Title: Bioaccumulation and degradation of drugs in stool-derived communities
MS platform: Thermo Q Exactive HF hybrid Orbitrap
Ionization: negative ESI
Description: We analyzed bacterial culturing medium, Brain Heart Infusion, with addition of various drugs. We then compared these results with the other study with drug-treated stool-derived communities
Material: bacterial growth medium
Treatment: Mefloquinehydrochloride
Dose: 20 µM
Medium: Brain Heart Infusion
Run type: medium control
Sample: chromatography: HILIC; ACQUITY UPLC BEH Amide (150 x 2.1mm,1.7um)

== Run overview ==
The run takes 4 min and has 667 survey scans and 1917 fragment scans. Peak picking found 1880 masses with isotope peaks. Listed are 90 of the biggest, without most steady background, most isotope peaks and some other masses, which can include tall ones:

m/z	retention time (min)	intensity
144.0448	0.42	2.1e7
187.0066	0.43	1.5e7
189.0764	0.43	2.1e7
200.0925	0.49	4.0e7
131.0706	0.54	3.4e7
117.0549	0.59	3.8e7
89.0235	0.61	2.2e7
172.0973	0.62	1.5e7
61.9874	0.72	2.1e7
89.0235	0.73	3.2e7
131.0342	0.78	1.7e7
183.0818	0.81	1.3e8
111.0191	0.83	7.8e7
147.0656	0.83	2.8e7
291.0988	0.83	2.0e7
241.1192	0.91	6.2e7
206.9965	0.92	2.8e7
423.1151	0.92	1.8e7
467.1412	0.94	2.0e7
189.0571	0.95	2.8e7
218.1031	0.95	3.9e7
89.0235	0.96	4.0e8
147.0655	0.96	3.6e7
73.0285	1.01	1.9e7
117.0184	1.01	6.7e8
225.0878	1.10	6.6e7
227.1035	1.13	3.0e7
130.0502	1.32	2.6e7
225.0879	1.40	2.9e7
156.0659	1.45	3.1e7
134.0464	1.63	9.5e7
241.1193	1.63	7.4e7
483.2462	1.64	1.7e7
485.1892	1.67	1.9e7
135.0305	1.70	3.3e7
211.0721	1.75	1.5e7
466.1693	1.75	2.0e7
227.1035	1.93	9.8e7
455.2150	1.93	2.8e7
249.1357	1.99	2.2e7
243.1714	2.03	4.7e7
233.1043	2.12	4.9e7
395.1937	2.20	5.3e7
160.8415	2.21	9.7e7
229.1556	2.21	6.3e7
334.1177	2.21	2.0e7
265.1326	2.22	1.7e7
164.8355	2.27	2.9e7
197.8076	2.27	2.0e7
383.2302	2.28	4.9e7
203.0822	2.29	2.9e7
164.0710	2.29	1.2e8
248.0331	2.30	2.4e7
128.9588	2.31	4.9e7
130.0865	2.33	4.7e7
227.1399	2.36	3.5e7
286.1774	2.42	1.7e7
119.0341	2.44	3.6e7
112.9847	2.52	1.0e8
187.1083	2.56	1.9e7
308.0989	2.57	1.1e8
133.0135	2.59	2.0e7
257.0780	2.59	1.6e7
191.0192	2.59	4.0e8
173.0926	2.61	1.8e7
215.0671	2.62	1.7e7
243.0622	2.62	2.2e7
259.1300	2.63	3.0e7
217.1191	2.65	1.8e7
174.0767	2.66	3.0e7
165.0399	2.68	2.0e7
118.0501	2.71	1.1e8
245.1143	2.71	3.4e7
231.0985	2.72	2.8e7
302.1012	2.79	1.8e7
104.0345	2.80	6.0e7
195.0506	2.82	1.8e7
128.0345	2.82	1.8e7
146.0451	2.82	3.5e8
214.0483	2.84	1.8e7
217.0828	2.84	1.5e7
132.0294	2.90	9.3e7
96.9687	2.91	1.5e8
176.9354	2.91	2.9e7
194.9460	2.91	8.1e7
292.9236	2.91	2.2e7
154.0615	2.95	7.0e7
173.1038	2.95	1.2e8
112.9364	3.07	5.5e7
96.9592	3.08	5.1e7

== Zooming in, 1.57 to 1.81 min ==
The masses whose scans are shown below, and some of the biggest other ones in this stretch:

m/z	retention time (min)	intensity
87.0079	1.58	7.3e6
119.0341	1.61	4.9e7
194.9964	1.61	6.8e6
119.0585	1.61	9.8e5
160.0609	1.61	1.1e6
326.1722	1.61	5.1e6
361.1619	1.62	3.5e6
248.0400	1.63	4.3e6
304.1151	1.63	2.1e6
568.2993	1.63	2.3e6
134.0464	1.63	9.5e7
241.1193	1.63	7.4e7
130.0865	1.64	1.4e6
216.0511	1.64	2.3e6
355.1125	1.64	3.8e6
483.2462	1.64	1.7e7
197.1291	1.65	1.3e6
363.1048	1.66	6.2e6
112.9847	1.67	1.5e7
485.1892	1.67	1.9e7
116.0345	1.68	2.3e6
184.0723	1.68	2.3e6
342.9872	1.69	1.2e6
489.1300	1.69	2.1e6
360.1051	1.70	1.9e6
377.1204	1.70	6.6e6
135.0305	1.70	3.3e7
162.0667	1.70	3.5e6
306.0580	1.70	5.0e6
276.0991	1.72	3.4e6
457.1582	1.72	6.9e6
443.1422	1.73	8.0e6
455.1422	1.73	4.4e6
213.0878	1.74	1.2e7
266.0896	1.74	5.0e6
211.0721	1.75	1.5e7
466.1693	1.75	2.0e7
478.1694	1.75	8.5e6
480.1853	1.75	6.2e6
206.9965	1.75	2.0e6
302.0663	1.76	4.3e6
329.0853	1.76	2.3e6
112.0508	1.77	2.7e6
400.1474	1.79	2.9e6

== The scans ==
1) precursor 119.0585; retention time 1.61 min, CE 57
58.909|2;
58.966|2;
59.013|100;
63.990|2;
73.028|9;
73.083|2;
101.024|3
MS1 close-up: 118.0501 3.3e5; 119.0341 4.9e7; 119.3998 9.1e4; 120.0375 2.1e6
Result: Unknown. The spectrum may be mixed.

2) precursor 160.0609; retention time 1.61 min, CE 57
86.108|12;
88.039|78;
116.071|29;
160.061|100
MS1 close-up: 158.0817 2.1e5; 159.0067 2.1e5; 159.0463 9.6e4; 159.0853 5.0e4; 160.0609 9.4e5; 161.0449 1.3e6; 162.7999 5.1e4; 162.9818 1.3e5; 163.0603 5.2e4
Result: C6H10NO4-; most likely C6H11NO4 as [M-H]-. No structure assigned. Confidence 0.79.
Annotated peaks:
  88.039 = C3H6NO2- loss of C3H4O2
  116.071 = C5H10NO2- loss of CO2
  160.061 = C6H10NO4- precursor

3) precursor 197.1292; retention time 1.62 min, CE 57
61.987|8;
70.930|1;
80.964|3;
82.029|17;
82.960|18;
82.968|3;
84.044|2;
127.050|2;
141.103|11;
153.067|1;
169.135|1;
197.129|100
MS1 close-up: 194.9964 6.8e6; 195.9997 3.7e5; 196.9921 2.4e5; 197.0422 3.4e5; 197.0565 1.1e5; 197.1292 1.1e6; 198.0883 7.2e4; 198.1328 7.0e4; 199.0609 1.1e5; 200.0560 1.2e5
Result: The ion is C10H17N2O2-.

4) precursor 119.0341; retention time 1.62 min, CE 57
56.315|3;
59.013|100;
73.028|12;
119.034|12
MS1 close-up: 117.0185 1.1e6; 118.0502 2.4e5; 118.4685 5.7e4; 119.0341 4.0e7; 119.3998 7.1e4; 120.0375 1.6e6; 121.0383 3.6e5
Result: The ion is C4H7O4-. A better scan would help confirm this. Confidence 0.94.
Annotated peaks:
  59.013 = C2H3O2- loss of C2H4O2
  73.028 = C3H5O2- loss of CH2O2
  119.034 = C4H7O4- precursor

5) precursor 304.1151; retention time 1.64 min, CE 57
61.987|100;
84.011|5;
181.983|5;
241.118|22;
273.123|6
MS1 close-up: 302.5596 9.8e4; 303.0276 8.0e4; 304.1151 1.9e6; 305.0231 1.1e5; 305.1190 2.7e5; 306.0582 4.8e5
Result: Ion formula probably C11H18N3O7-. A better scan would help confirm this. Confidence 0.69.

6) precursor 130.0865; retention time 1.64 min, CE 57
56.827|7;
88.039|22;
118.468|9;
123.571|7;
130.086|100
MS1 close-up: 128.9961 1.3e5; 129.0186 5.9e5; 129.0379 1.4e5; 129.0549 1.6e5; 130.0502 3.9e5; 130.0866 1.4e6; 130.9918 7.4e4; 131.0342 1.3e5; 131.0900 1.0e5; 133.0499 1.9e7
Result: The ion is C6H12NO2-. A better scan would help confirm this.

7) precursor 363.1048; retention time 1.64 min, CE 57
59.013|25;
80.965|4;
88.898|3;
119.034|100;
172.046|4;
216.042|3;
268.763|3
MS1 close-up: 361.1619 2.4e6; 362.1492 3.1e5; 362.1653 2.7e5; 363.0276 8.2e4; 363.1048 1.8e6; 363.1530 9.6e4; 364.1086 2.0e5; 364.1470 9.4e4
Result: Tentative formulas, best first: C13H19N2O10-, score 0.34.

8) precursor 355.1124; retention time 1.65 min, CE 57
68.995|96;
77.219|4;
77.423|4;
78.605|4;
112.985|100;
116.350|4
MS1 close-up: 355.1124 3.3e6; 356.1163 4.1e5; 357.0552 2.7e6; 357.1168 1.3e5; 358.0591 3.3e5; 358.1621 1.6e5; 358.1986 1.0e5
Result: C13H18F3N2O6-; most likely C11H18N2O4 as [M+CF3COO]-. No structure assigned. Confidence 0.93. Class: Carboxylic acids and derivatives. Another ion of the same compound would help confirm this.
Annotated peaks:
  68.995 = CF3-
  112.985 = C2F3O2-

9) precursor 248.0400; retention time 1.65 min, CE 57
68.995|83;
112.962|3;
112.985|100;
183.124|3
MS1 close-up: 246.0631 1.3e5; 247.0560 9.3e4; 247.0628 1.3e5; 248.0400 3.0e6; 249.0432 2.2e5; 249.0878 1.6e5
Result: Likely Adenine, Nc1nc[nH]c2ncnc1-2 (C5H5N5, [M+CF3COO]-). Another ion of the same compound would help confirm this. Confidence 0.88.
Annotated peaks:
  68.995 = CF3-
  112.985 = C2F3O2-

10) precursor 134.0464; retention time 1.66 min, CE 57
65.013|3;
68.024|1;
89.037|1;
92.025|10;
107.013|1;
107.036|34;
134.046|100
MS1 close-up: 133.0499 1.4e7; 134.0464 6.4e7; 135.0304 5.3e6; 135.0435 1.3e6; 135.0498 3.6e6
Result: Comes out with scan 9, and the two masses fit one molecule, C5H5N5, as [M+CF3COO]- there and [M-H]- here. Tentatively Adenine, Nc1nc[nH]c2ncnc1-2 (C5H5N5, [M-H]-). A better scan would help confirm this. Confidence 0.61.
Chance of each structure for C5H5N5 [M-H]-:
  0.61 Adenine, Nc1nc[nH]c2ncnc1-2
  0.39 something else
Annotated peaks:
  65.013 = C3HN2- loss of C2H3N3
  92.025 = C4H2N3- loss of CH2N2
  107.036 = C4H3N4- loss of HCN
  134.046 = C5H4N5- precursor

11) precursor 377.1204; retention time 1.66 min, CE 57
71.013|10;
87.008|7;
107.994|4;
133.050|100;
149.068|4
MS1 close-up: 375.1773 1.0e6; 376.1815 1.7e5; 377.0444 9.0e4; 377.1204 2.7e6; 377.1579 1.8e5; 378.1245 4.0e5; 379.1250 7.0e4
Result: No annotation.

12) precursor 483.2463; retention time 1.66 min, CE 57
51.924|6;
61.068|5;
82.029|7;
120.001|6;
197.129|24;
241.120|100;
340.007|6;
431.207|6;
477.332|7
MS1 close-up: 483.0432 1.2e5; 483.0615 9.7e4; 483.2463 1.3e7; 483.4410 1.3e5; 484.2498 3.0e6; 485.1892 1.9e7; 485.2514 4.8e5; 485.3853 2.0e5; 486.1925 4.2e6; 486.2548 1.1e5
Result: Elutes with scan 8, and together they fit one molecule, C11H18N2O4, as [M+CF3COO]- there and [2M-H]- here. The ion is then C22H35N4O8-.
Annotated peaks:
  82.029 = C4H4NO-
  197.129 = C10H17N2O2-
  431.207 = C18H31N4O8- loss of C4H4

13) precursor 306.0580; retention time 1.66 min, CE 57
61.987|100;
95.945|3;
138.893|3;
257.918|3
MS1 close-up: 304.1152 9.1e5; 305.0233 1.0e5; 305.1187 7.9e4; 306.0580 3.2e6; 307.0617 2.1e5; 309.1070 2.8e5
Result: Likely inorganic or metal-containing ion. Confidence 0.65.

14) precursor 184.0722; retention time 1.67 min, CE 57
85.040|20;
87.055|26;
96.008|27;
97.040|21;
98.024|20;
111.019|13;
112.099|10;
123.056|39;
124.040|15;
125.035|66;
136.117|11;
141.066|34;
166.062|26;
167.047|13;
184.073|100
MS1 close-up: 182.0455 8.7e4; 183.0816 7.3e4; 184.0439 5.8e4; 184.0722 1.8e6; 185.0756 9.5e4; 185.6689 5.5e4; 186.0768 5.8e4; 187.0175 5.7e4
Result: Tentatively 2-(5-methyl-3,6-dioxopiperazin-2-yl)acetamide, CC1NC(=O)C(CC(N)=O)NC1=O or a related isomer (C7H11N3O3, [M-H]-). Confidence 0.68. Class: Carboxylic acids and derivatives.
Annotated peaks:
  85.040 = C3H5N2O- loss of C4H5NO2
  87.055 = C3H7N2O- loss of C4H3NO2
  96.008 = C4H2NO2- loss of C3H8N2O
  97.040 = C4H5N2O- loss of C3H5NO2
  98.024 = C4H4NO2- loss of C3H6N2O
  111.019 = C4H3N2O2- loss of C3H7NO
  123.056 = C6H7N2O- loss of CH3NO2
  124.040 = C6H6NO2- loss of CH4N2O
  125.035 = C5H5N2O2- loss of C2H5NO
  141.066 = C6H9N2O2- loss of HNCO
  166.062 = C7H8N3O2- loss of H2O
  184.073 = C7H10N3O3- precursor

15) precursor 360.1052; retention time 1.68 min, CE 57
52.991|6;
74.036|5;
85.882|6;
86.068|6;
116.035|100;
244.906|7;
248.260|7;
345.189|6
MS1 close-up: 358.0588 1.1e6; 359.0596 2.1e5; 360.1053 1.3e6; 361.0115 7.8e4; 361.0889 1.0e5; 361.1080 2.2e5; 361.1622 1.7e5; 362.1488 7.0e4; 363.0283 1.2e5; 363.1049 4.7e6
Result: Tentative formulas, best first: C13H18N3O9-, score 0.21; C18H18NO7-, score 0.10.

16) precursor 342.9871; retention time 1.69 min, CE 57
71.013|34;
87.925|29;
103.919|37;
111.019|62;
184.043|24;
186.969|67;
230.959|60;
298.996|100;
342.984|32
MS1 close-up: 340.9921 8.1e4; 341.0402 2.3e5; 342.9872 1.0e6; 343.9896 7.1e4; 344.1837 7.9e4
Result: Likely inorganic or metal-containing ion. Confidence 0.80.

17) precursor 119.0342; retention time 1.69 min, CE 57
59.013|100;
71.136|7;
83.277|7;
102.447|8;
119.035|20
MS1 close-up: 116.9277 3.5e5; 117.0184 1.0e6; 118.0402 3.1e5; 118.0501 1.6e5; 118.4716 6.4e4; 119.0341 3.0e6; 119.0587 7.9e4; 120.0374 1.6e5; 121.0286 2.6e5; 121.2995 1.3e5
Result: The ion is C4H7O4-. A better scan would help confirm this. Confidence 0.94.
Annotated peaks:
  59.013 = C2H3O2- loss of C2H4O2
  119.035 = C4H7O4- precursor

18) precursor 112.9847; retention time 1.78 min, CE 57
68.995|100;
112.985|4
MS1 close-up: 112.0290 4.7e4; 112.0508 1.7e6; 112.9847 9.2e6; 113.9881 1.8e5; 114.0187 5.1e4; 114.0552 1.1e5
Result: Likely Trifluoroacetic acid, O=C(O)C(F)(F)F (C2HF3O2, [M-H]-). Confidence 0.77. Class: Carboxylic acids and derivatives. A better scan would help confirm this.
Chance of each structure for C2HF3O2 [M-H]-:
  0.77 Trifluoroacetic acid, O=C(O)C(F)(F)F
  0.23 something else
Annotated peaks:
  68.995 = CF3- loss of CO2
  112.985 = C2F3O2- precursor

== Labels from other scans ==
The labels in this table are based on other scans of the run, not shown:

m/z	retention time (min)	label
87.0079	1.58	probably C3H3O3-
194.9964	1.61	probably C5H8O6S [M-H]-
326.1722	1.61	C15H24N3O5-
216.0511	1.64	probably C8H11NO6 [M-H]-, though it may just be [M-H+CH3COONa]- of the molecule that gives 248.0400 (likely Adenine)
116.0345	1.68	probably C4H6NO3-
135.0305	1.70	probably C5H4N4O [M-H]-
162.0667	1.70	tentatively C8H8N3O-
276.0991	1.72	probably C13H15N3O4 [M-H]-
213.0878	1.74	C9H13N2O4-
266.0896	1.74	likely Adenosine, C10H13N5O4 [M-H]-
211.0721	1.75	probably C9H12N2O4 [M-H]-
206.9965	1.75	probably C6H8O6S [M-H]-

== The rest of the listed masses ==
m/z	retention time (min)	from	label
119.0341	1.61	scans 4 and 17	probably C4H7O4-
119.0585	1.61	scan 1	unknown
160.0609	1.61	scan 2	probably C6H11NO4 [M-H]-
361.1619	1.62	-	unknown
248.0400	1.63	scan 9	likely Adenine, C5H5N5 [M+CF3COO]-
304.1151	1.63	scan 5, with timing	probably [M+NO3]- of the molecule that gives 355.1125 (C11H18N2O4)
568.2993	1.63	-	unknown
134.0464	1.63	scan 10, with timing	probably [M-H]- of the molecule that gives 248.0400 (likely Adenine)
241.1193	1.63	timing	probably [M-H]- of the molecule that gives 355.1125 (C11H18N2O4)
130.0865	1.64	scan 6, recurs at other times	probably C6H12NO2- (perhaps background, or a peak's tail)
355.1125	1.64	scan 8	probably C11H18N2O4 [M+CF3COO]-
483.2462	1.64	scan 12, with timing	probably [2M-H]- of the molecule that gives 355.1125 (C11H18N2O4)
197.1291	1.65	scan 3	probably C10H17N2O2-
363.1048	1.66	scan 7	unknown
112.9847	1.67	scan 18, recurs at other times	likely Trifluoroacetic acid, C2HF3O2 [M-H]-, usually a lab contaminant (perhaps background, or a peak's tail)
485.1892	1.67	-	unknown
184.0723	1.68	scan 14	tentatively 2-(5-methyl-3,6-dioxopiperazin-2-yl)acetamide or an isomer, C7H11N3O3 [M-H]-
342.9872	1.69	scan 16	probably an inorganic or metal-containing ion
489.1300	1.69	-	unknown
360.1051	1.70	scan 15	unknown
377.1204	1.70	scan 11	unknown
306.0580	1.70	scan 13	probably an inorganic or metal-containing ion
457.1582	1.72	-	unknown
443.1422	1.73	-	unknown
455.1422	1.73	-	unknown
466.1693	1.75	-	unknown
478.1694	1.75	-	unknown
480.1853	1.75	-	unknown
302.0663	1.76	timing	probably [M+Cl]- of the molecule that gives 266.0896 (likely Adenosine)
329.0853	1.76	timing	probably [M+NO3]- of the molecule that gives 266.0896 (likely Adenosine)
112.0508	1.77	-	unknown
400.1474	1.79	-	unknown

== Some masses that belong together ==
- At 1.63 min, 2 masses probably come from one molecule, likely Adenine (C5H5N5): 248.0400 [M+CF3COO]- and 134.0464 [M-H]-.
- At 1.64 min, 4 masses probably come from one molecule, C11H18N2O4: 355.1125 [M+CF3COO]-, 241.1193 [M-H]-, 304.1151 [M+NO3]- and 483.2462 [2M-H]-.
- At 1.74 min, 3 masses probably come from one molecule, likely Adenosine (C10H13N5O4): 266.0896 [M-H]-, 302.0663 [M+Cl]- and 329.0853 [M+NO3]-.